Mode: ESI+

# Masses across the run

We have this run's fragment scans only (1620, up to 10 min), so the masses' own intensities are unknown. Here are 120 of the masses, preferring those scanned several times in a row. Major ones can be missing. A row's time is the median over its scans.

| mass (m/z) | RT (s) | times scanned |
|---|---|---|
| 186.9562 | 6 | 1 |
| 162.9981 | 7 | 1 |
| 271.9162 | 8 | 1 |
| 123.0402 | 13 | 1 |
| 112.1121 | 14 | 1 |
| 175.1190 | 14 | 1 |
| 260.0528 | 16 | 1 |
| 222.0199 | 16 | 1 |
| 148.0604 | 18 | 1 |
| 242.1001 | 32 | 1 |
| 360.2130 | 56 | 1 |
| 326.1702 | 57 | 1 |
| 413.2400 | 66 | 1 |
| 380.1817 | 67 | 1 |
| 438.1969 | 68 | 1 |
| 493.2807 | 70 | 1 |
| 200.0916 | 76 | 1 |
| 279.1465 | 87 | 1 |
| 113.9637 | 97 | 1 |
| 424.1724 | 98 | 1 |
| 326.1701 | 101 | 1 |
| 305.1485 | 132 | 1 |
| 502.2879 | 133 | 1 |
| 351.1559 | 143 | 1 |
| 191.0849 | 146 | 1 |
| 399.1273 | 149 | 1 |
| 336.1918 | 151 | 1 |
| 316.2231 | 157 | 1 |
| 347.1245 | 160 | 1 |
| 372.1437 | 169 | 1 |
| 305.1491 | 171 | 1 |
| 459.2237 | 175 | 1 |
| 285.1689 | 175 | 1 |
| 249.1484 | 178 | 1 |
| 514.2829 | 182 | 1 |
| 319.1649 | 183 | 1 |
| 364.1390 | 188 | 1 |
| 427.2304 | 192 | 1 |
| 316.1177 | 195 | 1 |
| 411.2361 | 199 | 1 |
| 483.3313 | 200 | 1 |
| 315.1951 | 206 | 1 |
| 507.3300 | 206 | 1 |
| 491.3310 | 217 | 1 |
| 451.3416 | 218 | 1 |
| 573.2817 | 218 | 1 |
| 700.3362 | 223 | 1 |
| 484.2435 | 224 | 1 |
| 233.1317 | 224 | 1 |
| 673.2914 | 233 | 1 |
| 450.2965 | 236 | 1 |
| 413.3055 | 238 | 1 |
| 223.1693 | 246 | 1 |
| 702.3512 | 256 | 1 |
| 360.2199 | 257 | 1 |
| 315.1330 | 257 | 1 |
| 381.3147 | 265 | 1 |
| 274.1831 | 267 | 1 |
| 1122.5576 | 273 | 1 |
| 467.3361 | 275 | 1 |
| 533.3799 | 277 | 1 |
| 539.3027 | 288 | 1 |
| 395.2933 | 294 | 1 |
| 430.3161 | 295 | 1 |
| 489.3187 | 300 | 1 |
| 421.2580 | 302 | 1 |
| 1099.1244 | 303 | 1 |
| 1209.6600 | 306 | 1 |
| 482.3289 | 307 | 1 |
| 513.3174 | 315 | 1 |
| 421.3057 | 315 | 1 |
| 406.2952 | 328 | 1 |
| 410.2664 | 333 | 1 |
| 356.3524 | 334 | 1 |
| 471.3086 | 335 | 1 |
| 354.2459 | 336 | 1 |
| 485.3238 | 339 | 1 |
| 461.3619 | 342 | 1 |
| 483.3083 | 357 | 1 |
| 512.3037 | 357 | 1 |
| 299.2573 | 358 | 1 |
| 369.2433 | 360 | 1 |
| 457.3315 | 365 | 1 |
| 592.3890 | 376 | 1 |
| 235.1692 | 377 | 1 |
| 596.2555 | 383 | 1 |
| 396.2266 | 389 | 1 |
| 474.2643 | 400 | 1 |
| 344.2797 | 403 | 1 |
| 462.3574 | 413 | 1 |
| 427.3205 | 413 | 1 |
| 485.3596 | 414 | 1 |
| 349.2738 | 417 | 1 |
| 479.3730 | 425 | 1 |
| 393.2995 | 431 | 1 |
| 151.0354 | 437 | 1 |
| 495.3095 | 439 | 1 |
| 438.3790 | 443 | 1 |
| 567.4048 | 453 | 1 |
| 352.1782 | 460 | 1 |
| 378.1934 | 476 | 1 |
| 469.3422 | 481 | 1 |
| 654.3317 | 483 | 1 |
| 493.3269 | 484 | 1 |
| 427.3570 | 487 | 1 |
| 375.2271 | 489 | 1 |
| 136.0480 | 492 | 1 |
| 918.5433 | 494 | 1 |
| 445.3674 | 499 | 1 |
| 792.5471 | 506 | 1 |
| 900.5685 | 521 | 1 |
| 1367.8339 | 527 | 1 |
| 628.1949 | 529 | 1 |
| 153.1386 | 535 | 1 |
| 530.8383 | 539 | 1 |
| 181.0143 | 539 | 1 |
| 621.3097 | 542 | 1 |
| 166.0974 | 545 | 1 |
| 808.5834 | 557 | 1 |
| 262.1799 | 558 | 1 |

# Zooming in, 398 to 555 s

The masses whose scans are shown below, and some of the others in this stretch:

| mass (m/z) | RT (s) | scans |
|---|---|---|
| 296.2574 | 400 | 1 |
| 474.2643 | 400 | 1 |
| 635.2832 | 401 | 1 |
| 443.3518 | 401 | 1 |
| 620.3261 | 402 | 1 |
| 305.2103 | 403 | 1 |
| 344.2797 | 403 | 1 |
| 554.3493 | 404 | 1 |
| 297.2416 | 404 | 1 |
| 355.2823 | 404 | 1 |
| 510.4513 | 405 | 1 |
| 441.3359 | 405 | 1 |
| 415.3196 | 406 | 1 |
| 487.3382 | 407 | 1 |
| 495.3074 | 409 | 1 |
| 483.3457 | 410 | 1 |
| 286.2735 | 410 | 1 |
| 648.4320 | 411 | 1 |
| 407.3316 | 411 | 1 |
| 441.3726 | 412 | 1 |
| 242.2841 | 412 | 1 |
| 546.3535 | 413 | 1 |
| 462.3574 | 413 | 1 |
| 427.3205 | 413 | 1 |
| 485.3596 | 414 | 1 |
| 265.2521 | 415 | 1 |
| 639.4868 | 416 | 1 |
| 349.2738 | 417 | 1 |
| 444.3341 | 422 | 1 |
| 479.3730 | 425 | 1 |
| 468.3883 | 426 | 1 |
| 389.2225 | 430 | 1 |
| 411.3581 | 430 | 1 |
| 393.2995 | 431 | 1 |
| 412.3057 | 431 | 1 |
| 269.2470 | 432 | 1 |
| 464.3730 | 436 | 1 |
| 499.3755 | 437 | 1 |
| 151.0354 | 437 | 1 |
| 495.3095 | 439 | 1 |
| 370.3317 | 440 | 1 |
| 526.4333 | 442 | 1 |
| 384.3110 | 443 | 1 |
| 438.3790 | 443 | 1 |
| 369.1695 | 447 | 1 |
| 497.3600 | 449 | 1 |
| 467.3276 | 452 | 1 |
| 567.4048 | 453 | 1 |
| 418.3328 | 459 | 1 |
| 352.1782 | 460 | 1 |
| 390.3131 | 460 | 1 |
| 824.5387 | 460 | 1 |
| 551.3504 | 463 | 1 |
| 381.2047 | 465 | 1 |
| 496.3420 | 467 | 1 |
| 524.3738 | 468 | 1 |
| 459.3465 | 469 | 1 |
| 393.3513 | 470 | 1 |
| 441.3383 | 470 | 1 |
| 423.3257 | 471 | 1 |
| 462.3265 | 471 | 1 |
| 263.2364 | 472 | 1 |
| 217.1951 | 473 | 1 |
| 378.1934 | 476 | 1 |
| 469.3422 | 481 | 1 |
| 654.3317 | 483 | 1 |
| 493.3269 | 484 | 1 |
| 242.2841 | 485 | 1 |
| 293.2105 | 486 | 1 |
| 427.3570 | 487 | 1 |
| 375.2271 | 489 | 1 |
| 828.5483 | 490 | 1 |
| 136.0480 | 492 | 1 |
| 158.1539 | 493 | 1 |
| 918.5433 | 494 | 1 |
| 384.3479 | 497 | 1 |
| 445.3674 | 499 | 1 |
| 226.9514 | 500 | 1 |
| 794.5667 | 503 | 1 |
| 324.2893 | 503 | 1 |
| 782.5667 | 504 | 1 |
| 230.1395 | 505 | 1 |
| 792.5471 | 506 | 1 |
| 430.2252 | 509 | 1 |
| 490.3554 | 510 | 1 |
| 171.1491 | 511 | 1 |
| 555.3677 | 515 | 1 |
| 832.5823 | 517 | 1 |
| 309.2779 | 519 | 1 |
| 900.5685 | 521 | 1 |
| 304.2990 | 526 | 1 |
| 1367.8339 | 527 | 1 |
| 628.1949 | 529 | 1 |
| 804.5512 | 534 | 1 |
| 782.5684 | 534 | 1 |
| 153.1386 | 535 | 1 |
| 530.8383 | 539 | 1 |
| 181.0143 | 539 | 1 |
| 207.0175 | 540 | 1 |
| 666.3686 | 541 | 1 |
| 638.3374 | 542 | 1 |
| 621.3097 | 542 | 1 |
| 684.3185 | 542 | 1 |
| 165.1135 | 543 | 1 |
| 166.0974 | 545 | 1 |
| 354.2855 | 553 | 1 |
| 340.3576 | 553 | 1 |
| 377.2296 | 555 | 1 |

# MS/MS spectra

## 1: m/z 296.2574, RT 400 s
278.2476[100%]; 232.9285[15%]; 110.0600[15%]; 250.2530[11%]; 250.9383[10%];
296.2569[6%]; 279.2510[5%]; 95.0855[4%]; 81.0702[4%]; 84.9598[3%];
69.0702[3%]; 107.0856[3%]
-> The ion is C18H34NO2+.
Assigned peaks:
- 81.0702 = C6H9+
- 95.0855 = C7H11+
- 110.0600 = C6H8NO+ (loss of C12H26O)
- 250.2530 = C17H32N+ (loss of CH2O2)
- 278.2476 = C18H32NO+ (loss of H2O)
- 296.2569 = C18H34NO2+ precursor

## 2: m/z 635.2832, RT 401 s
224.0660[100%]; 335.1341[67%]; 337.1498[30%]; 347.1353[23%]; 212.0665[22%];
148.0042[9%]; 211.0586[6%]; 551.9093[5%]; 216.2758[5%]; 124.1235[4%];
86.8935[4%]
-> Tentative formulas, best first: C34H44NaO10+ 0.25. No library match.

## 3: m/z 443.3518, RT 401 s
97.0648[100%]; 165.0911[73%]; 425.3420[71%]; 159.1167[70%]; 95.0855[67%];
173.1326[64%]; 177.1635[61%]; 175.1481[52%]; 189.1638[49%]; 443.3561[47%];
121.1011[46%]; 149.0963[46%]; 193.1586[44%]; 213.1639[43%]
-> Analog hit: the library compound | C=C(C)C1CCC2(C(=O)O)CCC3(C)C(CCC4C5(C)CCC(=O)C(C)(C)C5C(O)CC43C)C12 | [M+H]+ | delta -27.9949 | -CO. Ion C29H47O3+, neutral C29H46O3. The formula is firmer than the structure.
Assigned peaks:
- 95.0855 = C7H11+
- 121.1011 = C9H13+
- 159.1167 = C12H15+
- 173.1326 = C13H17+
- 175.1481 = C13H19+
- 177.1635 = C13H21+
- 189.1638 = C14H21+
- 193.1586 = C13H21O+
- 213.1639 = C16H21+
- 425.3420 = C29H45O2+ (loss of H2O)
- 443.3561 = C29H47O3+ precursor

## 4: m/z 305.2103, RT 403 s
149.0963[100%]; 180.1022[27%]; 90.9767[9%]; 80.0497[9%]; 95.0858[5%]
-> C19H29O3+; most likely C19H28O3 as [M+H]+. No structure assigned.
Assigned peaks:
- 95.0858 = C7H11+
- 149.0963 = C10H13O+ (loss of C9H16O2)
Ranked candidates for C19H28O3 [M+H]+:
- Cc1cc(C)c2c(c1C)OC(C)(CCCC(C)C(=O)O)CC2 (in silico) (15%)
- something else (85%)

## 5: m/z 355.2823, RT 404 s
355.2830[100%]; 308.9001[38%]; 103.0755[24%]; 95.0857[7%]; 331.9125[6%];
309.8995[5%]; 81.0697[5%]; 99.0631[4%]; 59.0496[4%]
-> By mass alone: 103.0755 C5H11O2+, 95.0857 C7H11+, 81.0697 C6H9+, 59.0496 C3H7O+. No formula scored well. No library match.

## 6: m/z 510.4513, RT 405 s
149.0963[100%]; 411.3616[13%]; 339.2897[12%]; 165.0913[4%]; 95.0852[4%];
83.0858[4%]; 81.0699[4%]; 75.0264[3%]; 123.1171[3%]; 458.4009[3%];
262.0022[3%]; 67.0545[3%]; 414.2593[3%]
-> Level 4: C31H60NO4+.
Assigned peaks:
- 149.0963 = C10H13O+
- 165.0913 = C10H13O2+
- 339.2897 = C21H39O3+ (loss of C10H21NO)
- 411.3616 = C29H47O+

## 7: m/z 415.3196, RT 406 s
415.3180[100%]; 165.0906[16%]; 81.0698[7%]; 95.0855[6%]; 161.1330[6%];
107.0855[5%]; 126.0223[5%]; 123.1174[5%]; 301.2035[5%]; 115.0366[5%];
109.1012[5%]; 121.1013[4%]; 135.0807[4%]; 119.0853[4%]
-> Tentative formulas, best first: C27H43O3+ 0.72. Under C27H43O3+: fragments: 165.0906 C10H13O2+, 161.1330 C12H17+, 135.0807 C9H11O+, 123.1174 C9H15+, 121.1013 C9H13+, 119.0853 C9H11+, 109.1012 C8H13+, 107.0855 C8H11+, 95.0855 C7H11+, 81.0698 C6H9+. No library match.

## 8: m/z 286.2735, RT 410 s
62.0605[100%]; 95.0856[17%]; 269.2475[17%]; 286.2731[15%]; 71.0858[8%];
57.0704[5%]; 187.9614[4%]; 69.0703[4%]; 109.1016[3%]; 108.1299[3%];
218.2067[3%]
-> Pentadecanoyl Ethanolamide, C17H35NO2, [M+H]+, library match (level 2). SMILES CCCCCCCCCCCCCCC(=O)NCCO Shorthand NAE 15:0. Chain isomers are possible.
Assigned peaks:
- 57.0704 = C4H9+
- 62.0605 = C2H8NO+
- 69.0703 = C5H9+
- 71.0858 = C5H11+
- 95.0856 = C7H11+
- 109.1016 = C8H13+
- 269.2475 = C17H33O2+ (loss of NH3)
- 286.2731 = C17H36NO2+ precursor

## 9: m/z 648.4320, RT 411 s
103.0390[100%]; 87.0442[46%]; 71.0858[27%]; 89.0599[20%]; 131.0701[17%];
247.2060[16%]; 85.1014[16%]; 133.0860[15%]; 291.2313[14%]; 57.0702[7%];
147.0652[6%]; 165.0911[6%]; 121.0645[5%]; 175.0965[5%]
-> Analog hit: Nonoxynol-9 | CCCCCCCCCc1ccc(OCCOCCOCCOCCOCCOCCOCCOCCOCCO)cc1 | [M+NH4]+ | delta +13.9793 | +O -H2. That gives C33H58O11 ([M+NH4]+). Treat the relationship as a lead only.
Assigned peaks:
- 57.0702 = C4H9+
- 71.0858 = C5H11+
- 85.1014 = C6H13+
- 87.0442 = C4H7O2+
- 89.0599 = C4H9O2+
- 103.0390 = C4H7O3+
- 121.0645 = C8H9O+
- 131.0701 = C6H11O3+
- 133.0860 = C6H13O3+
- 147.0652 = C6H11O4+
- 165.0911 = C10H13O2+
- 175.0965 = C8H15O4+
- 247.2060 = C17H27O+
- 291.2313 = C19H31O2+

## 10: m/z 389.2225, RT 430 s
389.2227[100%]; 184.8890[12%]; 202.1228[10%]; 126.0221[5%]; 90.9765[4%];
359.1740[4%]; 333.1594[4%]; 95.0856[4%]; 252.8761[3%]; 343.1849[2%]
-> Precursor loses C4H8 to 333.1594. By mass alone: 95.0856 C7H11+. No formula scored well. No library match.

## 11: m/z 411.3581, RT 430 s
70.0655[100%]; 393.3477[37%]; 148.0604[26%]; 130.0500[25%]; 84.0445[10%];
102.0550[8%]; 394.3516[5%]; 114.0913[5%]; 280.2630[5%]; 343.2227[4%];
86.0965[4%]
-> Formula only (level 4): C24H46N2O3, [M+H]+.
Assigned peaks:
- 70.0655 = C4H8N+
- 84.0445 = C4H6NO+
- 102.0550 = C4H8NO2+
- 114.0913 = C6H12NO+
- 130.0500 = C5H8NO3+
- 280.2630 = C18H34NO+ (loss of C6H13NO2)
- 393.3477 = C24H45N2O2+ (loss of H2O)

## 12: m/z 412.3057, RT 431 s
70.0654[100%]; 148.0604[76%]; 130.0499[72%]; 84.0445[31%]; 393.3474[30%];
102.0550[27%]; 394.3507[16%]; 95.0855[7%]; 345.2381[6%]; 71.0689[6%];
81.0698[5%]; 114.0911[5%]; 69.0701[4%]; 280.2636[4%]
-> C23H42NO5+; most likely C23H41NO5 as [M+H]+. No structure assigned.
Assigned peaks:
- 69.0701 = C5H9+
- 70.0654 = C4H8N+
- 81.0698 = C6H9+
- 84.0445 = C4H6NO+
- 95.0855 = C7H11+
- 102.0550 = C4H8NO2+
- 114.0911 = C6H12NO+
- 130.0499 = C5H8NO3+
- 148.0604 = C5H10NO4+

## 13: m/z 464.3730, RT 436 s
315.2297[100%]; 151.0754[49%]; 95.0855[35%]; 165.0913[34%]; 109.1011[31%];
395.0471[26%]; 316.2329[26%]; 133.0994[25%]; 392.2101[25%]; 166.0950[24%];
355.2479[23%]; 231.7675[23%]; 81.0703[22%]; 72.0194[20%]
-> Best ion formula, uncertain: C28H50NO4+.

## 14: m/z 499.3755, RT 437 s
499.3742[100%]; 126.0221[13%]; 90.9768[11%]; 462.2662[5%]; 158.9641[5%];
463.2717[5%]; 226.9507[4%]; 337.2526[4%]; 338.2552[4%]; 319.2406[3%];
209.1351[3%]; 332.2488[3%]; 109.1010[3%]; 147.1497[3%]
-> By mass alone: 147.1497 C7H19N2O+, 109.1010 C8H13+. No formula scored well. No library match.

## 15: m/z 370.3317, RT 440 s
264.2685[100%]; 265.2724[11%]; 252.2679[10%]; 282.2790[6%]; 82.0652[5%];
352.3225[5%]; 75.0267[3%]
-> C22H44NO3+; most likely C22H43NO3 as [M+H]+. No structure assigned. Class: Sphingolipids.
Assigned peaks:
- 82.0652 = C5H8N+
- 252.2679 = C17H34N+ (loss of C5H10O3)
- 264.2685 = C18H34N+ (loss of C4H10O3)
- 282.2790 = C18H36NO+ (loss of C4H8O2)
- 352.3225 = C22H42NO2+ (loss of H2O)

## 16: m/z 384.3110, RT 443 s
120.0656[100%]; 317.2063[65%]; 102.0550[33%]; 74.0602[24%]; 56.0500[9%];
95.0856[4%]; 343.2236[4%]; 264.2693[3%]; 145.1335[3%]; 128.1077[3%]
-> The ion is C22H42NO4+. Class: Carboxylic acids and derivatives.
Assigned peaks:
- 56.0500 = C3H6N+
- 74.0602 = C3H8NO+
- 102.0550 = C4H8NO2+
- 120.0656 = C4H10NO3+

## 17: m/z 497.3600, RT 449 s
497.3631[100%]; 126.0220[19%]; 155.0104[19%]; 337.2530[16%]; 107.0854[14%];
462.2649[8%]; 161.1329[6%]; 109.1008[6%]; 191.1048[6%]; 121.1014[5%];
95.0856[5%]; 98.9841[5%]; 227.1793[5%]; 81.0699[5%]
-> By mass alone: 161.1329 C12H17+, 121.1014 C9H13+, 109.1008 C8H13+, 107.0854 C8H11+, 95.0856 C7H11+, 81.0699 C6H9+. No formula scored well. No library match.

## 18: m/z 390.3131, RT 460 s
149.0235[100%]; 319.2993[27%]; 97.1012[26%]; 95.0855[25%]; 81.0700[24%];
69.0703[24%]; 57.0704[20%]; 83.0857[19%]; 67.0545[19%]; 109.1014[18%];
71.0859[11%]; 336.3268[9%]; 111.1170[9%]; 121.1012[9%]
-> By mass alone: 121.1012 C9H13+, 111.1170 C8H15+, 109.1014 C8H13+, 97.1012 C7H13+, 95.0855 C7H11+, 83.0857 C6H11+, 81.0700 C6H9+, 71.0859 C5H11+, 69.0703 C5H9+, 67.0545 C5H7+, 57.0704 C4H9+. No formula scored well. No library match.

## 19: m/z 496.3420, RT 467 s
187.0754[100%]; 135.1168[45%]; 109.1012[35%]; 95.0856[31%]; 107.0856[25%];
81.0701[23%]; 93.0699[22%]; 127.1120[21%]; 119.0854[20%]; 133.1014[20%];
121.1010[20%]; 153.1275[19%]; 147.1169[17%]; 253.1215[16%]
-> C31H46NO4+; most likely C31H42O4 as [M+NH4]+. No structure assigned. Class: Prenol lipids.
Assigned peaks:
- 81.0701 = C6H9+
- 93.0699 = C7H9+
- 95.0856 = C7H11+
- 107.0856 = C8H11+
- 109.1012 = C8H13+
- 119.0854 = C9H11+
- 121.1010 = C9H13+
- 127.1120 = C8H15O+
- 133.1014 = C10H13+
- 135.1168 = C10H15+
- 147.1169 = C11H15+
- 153.1275 = C10H17O+
- 187.0754 = C12H11O2+
- 253.1215 = C17H17O2+

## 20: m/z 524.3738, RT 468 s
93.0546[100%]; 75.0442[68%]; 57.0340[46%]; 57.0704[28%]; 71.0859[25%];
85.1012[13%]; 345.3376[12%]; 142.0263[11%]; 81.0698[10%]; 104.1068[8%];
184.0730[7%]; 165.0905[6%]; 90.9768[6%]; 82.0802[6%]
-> Tentative formulas, best first: C33H50NO4+ 0.80. If right, neutral C33H49NO4, [M+H]+. Under C33H50NO4+: peaks explained: 165.0905 C10H13O2+, 104.1068 C5H14NO+, 93.0546 C3H9O3+, 85.1012 C6H13+, 81.0698 C6H9+, 75.0442 C3H7O2+, 71.0859 C5H11+, 57.0704 C4H9+, 57.0340 C3H5O+. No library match.

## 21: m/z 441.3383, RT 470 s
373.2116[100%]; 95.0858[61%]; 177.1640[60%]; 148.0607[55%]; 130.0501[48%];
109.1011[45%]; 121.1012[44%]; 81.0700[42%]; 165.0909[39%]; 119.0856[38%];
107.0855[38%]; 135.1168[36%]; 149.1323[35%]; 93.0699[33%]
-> By mass alone: 149.1323 C11H17+, 135.1168 C10H15+, 130.0501 C5H8NO3+, 121.1012 C9H13+, 119.0856 C9H11+, 109.1011 C8H13+, 107.0855 C8H11+, 95.0858 C7H11+, 93.0699 C7H9+, 81.0700 C6H9+. No formula scored well. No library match.

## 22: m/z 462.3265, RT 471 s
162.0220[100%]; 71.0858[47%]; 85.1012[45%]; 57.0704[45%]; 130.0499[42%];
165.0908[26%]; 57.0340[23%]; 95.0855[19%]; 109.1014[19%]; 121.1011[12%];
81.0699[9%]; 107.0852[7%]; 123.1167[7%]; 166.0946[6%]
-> By mass alone: 130.0499 C5H8NO3+, 123.1167 C9H15+, 121.1011 C9H13+, 109.1014 C8H13+, 107.0852 C8H11+, 95.0855 C7H11+, 85.1012 C6H13+, 81.0699 C6H9+, 71.0858 C5H11+, 57.0704 C4H9+, 57.0340 C3H5O+. Tentative formulas, best first: C24H48NO5S+ 0.11. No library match.

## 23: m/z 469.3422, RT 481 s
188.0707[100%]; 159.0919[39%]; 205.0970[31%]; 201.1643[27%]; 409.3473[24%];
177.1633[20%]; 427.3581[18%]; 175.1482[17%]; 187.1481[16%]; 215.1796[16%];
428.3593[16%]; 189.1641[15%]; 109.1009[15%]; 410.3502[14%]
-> C29H45N2O3+; most likely C29H44N2O3 as [M+H]+. No structure assigned.
Assigned peaks:
- 109.1009 = C8H13+
- 159.0919 = C10H11N2+
- 175.1482 = C13H19+
- 177.1633 = C13H21+
- 187.1481 = C14H19+
- 188.0707 = C11H10NO2+
- 189.1641 = C14H21+
- 201.1643 = C15H21+
- 205.0970 = C11H13N2O2+
- 215.1796 = C16H23+

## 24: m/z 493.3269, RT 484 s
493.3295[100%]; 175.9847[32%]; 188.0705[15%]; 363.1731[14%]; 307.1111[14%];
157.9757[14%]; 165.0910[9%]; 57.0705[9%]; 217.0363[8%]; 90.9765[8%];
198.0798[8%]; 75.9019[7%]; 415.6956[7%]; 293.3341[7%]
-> Best ion formula, uncertain: C28H47NO4P+. What was isolated is the M+1 isotope of that ion.

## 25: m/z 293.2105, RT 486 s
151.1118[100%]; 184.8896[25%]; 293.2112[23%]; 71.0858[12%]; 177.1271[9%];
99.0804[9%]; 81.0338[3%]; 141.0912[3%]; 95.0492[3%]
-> The ion is C18H29O3+.
Assigned peaks:
- 71.0858 = C5H11+
- 99.0804 = C6H11O+ (loss of C12H18O2)
- 151.1118 = C10H15O+ (loss of C8H14O2)
- 177.1271 = C12H17O+ (loss of C6H12O2)
- 293.2112 = C18H29O3+ precursor

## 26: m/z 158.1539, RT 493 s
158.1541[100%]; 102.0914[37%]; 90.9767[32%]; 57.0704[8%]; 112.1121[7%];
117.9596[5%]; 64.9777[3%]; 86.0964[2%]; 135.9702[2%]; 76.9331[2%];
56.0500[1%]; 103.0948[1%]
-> C9H20NO+; most likely C9H19NO as [M+H]+. No structure assigned.
Assigned peaks:
- 57.0704 = C4H9+ (loss of C5H11NO)
- 86.0964 = C5H12N+ (loss of C4H8O)
- 102.0914 = C5H12NO+ (loss of C4H8)
- 112.1121 = C7H14N+ (loss of C2H6O)
- 158.1541 = C9H20NO+ precursor

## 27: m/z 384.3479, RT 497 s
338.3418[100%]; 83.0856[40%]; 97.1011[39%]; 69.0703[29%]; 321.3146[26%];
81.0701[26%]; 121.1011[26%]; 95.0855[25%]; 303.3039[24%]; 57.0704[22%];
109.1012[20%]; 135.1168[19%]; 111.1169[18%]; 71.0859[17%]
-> C23H46NO3+; most likely C23H45NO3 as [M+H]+. No structure assigned.
Assigned peaks:
- 57.0704 = C4H9+
- 69.0703 = C5H9+
- 71.0859 = C5H11+
- 81.0701 = C6H9+
- 83.0856 = C6H11+
- 95.0855 = C7H11+
- 97.1011 = C7H13+
- 109.1012 = C8H13+
- 111.1169 = C8H15+
- 121.1011 = C9H13+
- 135.1168 = C10H15+
- 303.3039 = C22H39+
- 321.3146 = C22H41O+ (loss of CH5NO2)
- 338.3418 = C22H44NO+ (loss of CH2O2)

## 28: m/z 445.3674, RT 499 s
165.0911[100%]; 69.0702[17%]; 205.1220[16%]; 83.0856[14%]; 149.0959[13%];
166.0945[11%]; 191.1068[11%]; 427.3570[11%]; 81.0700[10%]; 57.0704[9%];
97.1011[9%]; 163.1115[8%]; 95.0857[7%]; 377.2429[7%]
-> The ion is C29H49O3+.
Assigned peaks:
- 57.0704 = C4H9+
- 69.0702 = C5H9+
- 81.0700 = C6H9+
- 83.0856 = C6H11+
- 95.0857 = C7H11+
- 97.1011 = C7H13+
- 149.0959 = C10H13O+
- 163.1115 = C11H15O+
- 165.0911 = C10H13O2+
- 191.1068 = C12H15O2+
- 205.1220 = C13H17O2+
- 427.3570 = C29H47O2+ (loss of H2O)

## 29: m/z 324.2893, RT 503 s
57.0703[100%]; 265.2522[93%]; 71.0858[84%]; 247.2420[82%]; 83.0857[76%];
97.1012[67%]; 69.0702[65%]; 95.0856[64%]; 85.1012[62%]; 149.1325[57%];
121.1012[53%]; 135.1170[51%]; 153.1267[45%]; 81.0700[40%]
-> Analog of FA 18:1 amide; mass difference +42.0106, +C2H2O. That gives C20H37NO2 ([M+H]+). Likely change: an acetyl group added. The formula is firmer than the structure.
Assigned peaks:
- 57.0703 = C4H9+
- 69.0702 = C5H9+
- 71.0858 = C5H11+
- 81.0700 = C6H9+
- 83.0857 = C6H11+
- 85.1012 = C6H13+
- 95.0856 = C7H11+
- 97.1012 = C7H13+
- 121.1012 = C9H13+
- 135.1170 = C10H15+ (loss of C10H23NO2)
- 149.1325 = C11H17+ (loss of C9H21NO2)
- 153.1267 = C10H17O+ (loss of C10H21NO)
- 247.2420 = C18H31+ (loss of C2H7NO2)
- 265.2522 = C18H33O+ (loss of C2H5NO)

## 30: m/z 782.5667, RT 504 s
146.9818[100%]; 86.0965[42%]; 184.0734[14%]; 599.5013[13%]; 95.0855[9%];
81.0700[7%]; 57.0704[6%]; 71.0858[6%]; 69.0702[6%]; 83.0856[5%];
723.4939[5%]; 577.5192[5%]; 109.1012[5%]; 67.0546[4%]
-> [M+Na]+ of PC 34:1, C42H82NO8P.
Assigned peaks:
- 57.0704 = C4H9+
- 67.0546 = C5H7+
- 69.0702 = C5H9+
- 71.0858 = C5H11+
- 81.0700 = C6H9+
- 83.0856 = C6H11+
- 86.0965 = C5H12N+
- 95.0855 = C7H11+
- 109.1012 = C8H13+
- 146.9818 = C2H5NaO4P+
- 723.4939 = C39H73NaO8P+ (loss of C3H9N)

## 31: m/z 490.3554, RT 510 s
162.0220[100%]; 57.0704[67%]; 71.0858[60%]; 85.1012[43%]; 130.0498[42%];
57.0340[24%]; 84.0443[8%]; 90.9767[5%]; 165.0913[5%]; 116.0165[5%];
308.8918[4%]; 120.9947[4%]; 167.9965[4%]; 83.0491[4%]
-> Tentative formulas, best first: C26H52NO5S+ 0.69. Under C26H52NO5S+: fragments: 167.9965 C3H6NO5S+, 165.0913 C10H13O2+, 162.0220 C5H8NO3S+, 130.0498 C5H8NO3+, 120.9947 C3H5O3S+, 116.0165 C4H6NOS+, 85.1012 C6H13+, 84.0443 C4H6NO+, 83.0491 C5H7O+, 71.0858 C5H11+, 57.0704 C4H9+, 57.0340 C3H5O+. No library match.

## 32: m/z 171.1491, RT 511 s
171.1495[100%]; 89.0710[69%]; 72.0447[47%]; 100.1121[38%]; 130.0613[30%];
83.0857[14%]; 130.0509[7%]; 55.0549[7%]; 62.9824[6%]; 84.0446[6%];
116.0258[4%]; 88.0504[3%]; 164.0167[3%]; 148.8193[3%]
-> C9H19N2O+; most likely C9H18N2O as [M+H]+. No structure assigned.
Assigned peaks:
- 55.0549 = C4H7+ (loss of C5H12N2O)
- 72.0447 = C3H6NO+ (loss of C6H13N)
- 83.0857 = C6H11+ (loss of C3H8N2O)
- 84.0446 = C4H6NO+ (loss of C5H13N)
- 89.0710 = C3H9N2O+ (loss of C6H10)
- 100.1121 = C6H14N+ (loss of C3H5NO)
- 171.1495 = C9H19N2O+ precursor

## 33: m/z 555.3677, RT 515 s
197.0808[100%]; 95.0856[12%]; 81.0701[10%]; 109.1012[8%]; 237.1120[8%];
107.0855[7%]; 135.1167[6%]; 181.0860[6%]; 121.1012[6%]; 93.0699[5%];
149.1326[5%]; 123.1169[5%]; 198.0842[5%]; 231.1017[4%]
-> The ion is C34H51O6+.
Assigned peaks:
- 81.0701 = C6H9+
- 93.0699 = C7H9+
- 95.0856 = C7H11+
- 107.0855 = C8H11+
- 109.1012 = C8H13+
- 121.1012 = C9H13+
- 123.1169 = C9H15+
- 135.1167 = C10H15+
- 149.1326 = C11H17+
- 181.0860 = C10H13O3+
- 197.0808 = C10H13O4+
- 231.1017 = C14H15O3+
- 237.1120 = C13H17O4+

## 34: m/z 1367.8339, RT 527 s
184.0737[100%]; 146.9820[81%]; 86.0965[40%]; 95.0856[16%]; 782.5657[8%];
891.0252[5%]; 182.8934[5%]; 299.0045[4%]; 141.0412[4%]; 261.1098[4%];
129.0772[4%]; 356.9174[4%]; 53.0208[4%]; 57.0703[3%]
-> By mass alone: 95.0856 C7H11+, 86.0965 C5H12N+. No formula scored well. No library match.

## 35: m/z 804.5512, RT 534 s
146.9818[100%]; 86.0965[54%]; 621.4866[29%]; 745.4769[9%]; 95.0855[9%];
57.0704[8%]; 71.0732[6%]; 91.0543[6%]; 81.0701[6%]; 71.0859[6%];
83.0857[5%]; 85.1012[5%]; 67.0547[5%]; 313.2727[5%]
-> A weak lead: PC 36:4, C44H80NO8P, [M+Na]+.
Assigned peaks:
- 57.0704 = C4H9+
- 67.0547 = C5H7+
- 71.0859 = C5H11+
- 81.0701 = C6H9+
- 83.0857 = C6H11+
- 85.1012 = C6H13+
- 86.0965 = C5H12N+
- 91.0543 = C7H7+
- 95.0855 = C7H11+
- 146.9818 = C2H5NaO4P+
- 313.2727 = C19H37O3+
- 745.4769 = C41H71NaO8P+ (loss of C3H9N)

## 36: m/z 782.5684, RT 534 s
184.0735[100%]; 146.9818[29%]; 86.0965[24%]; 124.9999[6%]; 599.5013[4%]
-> Comes out with scan 35, and together they fit one molecule, C44H80NO8P, as [M+Na]+ there and [M+H]+ here. Going by this scan only: The ion is C42H82NNaO8P+. Class: Glycerophospholipids.
Assigned peaks:
- 86.0965 = C5H12N+
- 146.9818 = C2H5NaO4P+

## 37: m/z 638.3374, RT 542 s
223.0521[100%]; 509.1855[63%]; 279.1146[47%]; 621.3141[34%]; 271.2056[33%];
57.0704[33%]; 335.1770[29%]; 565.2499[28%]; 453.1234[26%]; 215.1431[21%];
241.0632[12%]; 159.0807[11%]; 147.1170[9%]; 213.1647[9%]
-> Tentatively CC(C)(C)c1ccc(OP2OCC3(CO2)COP(=O)(Oc2ccc(C(C)(C)C)cc2C(C)(C)C)OC3)c(C(C)(C)C)c1 (C33H50O7P2, [M+NH4]+).
Assigned peaks:
- 57.0704 = C4H9+
- 147.1170 = C11H15+
- 159.0807 = C11H11O+
- 213.1647 = C16H21+
- 215.1431 = C15H19O+
- 223.0521 = C11H12O3P+
- 241.0632 = C11H14O4P+
- 271.2056 = C19H27O+
- 279.1146 = C15H20O3P+
- 335.1770 = C19H28O3P+
- 453.1234 = C21H27O7P2+ (loss of C12H27N)
- 509.1855 = C25H35O7P2+ (loss of C8H19N)
- 565.2499 = C29H43O7P2+ (loss of C4H11N)
Ranked candidates for C33H50O7P2 [M+NH4]+:
- CC(C)(C)c1ccc(OP2OCC3(CO2)COP(=O)(Oc2ccc(C(C)(C)C)cc2C(C)(C)C)OC3)c(C(C)(C)C)c1 (55%)
- something else (45%)

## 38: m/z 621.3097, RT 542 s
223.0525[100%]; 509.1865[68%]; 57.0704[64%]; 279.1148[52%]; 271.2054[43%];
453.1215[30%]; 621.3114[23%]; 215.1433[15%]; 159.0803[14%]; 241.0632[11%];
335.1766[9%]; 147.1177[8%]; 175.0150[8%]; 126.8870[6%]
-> Elutes with scan 37, and the two masses fit one molecule, C33H50O7P2, as [M+NH4]+ there and [M+H]+ here. That would make the ion C33H51O7P2+.
Assigned peaks:
- 57.0704 = C4H9+
- 147.1177 = C11H15+
- 159.0803 = C11H11O+
- 175.0150 = C6H8O4P+
- 215.1433 = C15H19O+
- 223.0525 = C11H12O3P+
- 241.0632 = C11H14O4P+
- 271.2054 = C19H27O+
- 279.1148 = C15H20O3P+
- 335.1766 = C19H28O3P+
- 453.1215 = C21H27O7P2+ (loss of C12H24)
- 509.1865 = C25H35O7P2+ (loss of C8H16)
- 621.3114 = C33H51O7P2+ precursor

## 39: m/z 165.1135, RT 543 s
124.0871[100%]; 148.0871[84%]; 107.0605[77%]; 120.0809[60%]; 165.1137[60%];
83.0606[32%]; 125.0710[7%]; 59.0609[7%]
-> The ion is C8H13N4+.
Assigned peaks:
- 59.0609 = C2H7N2+ (loss of C6H6N2)
- 83.0606 = C4H7N2+ (loss of C4H6N2)
- 107.0605 = C6H7N2+ (loss of C2H6N2)
- 124.0871 = C6H10N3+ (loss of C2H3N)
- 148.0871 = C8H10N3+ (loss of NH3)
- 165.1137 = C8H13N4+ precursor

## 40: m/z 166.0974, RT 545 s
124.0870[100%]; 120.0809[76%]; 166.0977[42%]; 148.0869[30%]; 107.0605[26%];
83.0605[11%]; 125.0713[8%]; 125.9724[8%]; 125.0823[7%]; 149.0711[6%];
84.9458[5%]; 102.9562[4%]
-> C8H12N3O+; most likely C8H11N3O as [M+H]+. No structure assigned.
Assigned peaks:
- 83.0605 = C4H7N2+ (loss of C4H5NO)
- 107.0605 = C6H7N2+ (loss of C2H5NO)
- 124.0870 = C6H10N3+ (loss of C2H2O)
- 125.0713 = C6H9N2O+ (loss of C2H3N)
- 148.0869 = C8H10N3+ (loss of H2O)
- 149.0711 = C8H9N2O+ (loss of NH3)
- 166.0977 = C8H12N3O+ precursor
Ranked candidates for C8H11N3O [M+H]+:
- N-(2,4-diaminophenyl)acetamide, CC(=O)Nc1ccc(N)cc1N (11%)
- something else (89%)

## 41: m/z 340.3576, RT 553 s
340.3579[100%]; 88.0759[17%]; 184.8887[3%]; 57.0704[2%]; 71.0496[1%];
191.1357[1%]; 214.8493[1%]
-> C22H46NO+; most likely C22H45NO as [M+H]+. No structure assigned.
Assigned peaks:
- 57.0704 = C4H9+
- 71.0496 = C4H7O+
- 88.0759 = C4H10NO+
- 340.3579 = C22H46NO+ precursor
Ranked candidates for C22H45NO [M+H]+:
- N-octadecylbutanamide, CCCCCCCCCCCCCCCCCCNC(=O)CCC (47%)
- 2-methyl-N-octadecylpropanamide, CCCCCCCCCCCCCCCCCCNC(=O)C(C)C (4%)
- something else (49%)

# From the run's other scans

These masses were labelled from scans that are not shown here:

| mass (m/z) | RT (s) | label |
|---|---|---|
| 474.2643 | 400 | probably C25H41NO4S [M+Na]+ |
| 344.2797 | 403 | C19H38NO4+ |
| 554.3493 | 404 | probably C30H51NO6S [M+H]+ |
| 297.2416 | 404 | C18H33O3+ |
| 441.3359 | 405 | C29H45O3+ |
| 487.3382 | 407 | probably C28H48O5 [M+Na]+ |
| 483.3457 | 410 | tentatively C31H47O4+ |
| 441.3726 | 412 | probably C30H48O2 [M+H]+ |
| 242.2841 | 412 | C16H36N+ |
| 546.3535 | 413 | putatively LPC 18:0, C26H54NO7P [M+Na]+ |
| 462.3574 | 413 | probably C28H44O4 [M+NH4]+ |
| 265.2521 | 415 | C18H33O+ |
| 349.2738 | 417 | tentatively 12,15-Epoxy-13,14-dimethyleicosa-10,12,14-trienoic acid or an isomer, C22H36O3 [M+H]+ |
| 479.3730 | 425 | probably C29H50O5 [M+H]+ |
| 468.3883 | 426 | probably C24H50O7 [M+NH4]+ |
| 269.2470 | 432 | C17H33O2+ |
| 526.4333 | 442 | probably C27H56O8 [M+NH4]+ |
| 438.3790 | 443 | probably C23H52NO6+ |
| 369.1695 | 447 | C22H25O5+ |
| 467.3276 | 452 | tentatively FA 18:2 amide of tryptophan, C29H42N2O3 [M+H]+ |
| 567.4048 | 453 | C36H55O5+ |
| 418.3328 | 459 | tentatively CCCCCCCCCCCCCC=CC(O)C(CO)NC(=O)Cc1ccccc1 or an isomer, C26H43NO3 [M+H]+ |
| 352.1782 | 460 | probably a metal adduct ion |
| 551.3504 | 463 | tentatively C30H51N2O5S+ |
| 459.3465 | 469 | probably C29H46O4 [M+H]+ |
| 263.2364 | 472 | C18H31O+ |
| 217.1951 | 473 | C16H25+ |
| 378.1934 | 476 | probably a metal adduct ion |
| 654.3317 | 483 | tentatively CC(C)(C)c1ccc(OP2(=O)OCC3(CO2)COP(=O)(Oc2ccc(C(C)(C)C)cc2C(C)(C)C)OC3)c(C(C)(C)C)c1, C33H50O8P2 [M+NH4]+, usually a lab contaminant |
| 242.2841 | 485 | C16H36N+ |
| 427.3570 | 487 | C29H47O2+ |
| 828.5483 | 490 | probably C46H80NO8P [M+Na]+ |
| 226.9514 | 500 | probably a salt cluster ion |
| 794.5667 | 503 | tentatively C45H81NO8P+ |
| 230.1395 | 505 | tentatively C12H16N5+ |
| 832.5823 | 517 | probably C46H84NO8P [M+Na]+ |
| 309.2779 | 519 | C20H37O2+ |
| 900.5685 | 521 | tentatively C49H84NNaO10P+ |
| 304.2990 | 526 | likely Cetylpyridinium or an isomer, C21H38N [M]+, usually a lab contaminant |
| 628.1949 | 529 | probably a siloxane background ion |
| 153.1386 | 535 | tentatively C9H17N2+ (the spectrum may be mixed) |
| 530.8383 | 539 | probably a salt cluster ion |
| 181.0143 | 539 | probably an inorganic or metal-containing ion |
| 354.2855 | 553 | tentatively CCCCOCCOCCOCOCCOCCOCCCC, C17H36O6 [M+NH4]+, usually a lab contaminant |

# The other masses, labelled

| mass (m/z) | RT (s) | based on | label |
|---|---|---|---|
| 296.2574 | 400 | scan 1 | C18H34NO2+ |
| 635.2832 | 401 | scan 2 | unassigned |
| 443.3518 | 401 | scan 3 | probably C29H46O3 [M+H]+ |
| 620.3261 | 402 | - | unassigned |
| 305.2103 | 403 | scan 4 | probably C19H28O3 [M+H]+ |
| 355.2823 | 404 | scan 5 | unassigned |
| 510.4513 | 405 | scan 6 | C31H60NO4+ |
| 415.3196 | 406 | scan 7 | unassigned |
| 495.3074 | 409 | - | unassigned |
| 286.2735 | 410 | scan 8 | putatively Pentadecanoyl Ethanolamide or an isomer, C17H35NO2 [M+H]+ |
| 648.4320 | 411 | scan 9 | probably C33H58O11 [M+NH4]+ |
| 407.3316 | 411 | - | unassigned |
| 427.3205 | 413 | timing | probably [M+H-H2O]+ of the molecule that gives 462.3574 (C28H44O4) |
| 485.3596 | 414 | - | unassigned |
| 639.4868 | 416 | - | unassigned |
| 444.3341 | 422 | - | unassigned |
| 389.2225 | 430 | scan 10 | unassigned |
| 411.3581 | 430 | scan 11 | probably C24H46N2O3 [M+H]+ |
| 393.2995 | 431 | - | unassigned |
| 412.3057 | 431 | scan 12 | probably C23H41NO5 [M+H]+ |
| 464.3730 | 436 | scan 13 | tentatively C28H50NO4+ |
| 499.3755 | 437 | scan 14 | unassigned |
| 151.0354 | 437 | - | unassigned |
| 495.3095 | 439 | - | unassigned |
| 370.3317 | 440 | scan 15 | probably C22H43NO3 [M+H]+ |
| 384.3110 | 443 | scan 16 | C22H42NO4+ |
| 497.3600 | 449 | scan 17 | unassigned |
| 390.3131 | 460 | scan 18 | unassigned |
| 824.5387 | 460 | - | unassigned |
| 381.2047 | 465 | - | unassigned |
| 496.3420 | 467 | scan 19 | probably C31H42O4 [M+NH4]+ |
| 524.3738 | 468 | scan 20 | unassigned |
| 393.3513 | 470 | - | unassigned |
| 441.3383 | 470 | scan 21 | unassigned |
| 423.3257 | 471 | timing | probably [M+H-2H2O]+ of the molecule that gives 459.3465 (C29H46O4) |
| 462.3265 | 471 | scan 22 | unassigned |
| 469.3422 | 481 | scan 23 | probably C29H44N2O3 [M+H]+ |
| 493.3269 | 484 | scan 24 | perhaps an isotope peak of C28H47NO4P+ |
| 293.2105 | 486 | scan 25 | C18H29O3+ |
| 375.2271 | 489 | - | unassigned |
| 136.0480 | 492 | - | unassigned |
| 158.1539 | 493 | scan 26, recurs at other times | probably C9H19NO [M+H]+ (perhaps background, or a peak's tail) |
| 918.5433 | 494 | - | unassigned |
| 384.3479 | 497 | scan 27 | probably C23H45NO3 [M+H]+ |
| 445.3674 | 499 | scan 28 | C29H49O3+ |
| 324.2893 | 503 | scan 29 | probably C20H37NO2 [M+H]+ |
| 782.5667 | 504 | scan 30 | PC 34:1, C42H82NO8P [M+Na]+ |
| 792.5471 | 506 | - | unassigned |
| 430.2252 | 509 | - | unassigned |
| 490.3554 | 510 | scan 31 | unassigned |
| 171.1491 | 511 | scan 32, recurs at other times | probably C9H18N2O [M+H]+ (perhaps background, or a peak's tail) |
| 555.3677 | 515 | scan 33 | C34H51O6+ |
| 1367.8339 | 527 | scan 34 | unassigned |
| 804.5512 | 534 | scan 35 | tentatively PC 36:4, C44H80NO8P [M+Na]+ |
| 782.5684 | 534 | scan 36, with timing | C42H82NNaO8P+, though it may just be [M+H]+ of the molecule that gives 804.5512 (tentatively PC 36:4) |
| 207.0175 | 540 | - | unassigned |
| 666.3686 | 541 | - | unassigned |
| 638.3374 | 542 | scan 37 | tentatively CC(C)(C)c1ccc(OP2OCC3(CO2)COP(=O)(Oc2ccc(C(C)(C)C)cc2C(C)(C)C)OC3)c(C(C)(C)C)c1, C33H50O7P2 [M+NH4]+, usually a lab contaminant |
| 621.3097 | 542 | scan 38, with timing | probably [M+H]+ of the molecule that gives 638.3374 (C33H50O7P2), usually a lab contaminant |
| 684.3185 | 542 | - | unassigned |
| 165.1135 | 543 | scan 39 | C8H13N4+ |
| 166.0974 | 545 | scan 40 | probably C8H11N3O [M+H]+ |
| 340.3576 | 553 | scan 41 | probably C22H45NO [M+H]+ |
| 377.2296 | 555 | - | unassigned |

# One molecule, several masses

- At 413 s, 2 masses probably come from one molecule, C28H44O4: 462.3574 [M+NH4]+ and 427.3205 [M+H-H2O]+.
- At 469 s, 2 masses probably come from one molecule, C29H46O4: 459.3465 [M+H]+ and 423.3257 [M+H-2H2O]+.
- At 542 s, 2 masses probably come from one molecule, tentatively CC(C)(C)c1ccc(OP2OCC3(CO2)COP(=O)(Oc2ccc(C(C)(C)C)cc2C(C)(C)C)OC3)c(C(C)(C)C)c1 (C33H50O7P2), usually a lab contaminant: 638.3374 [M+NH4]+ and 621.3097 [M+H]+.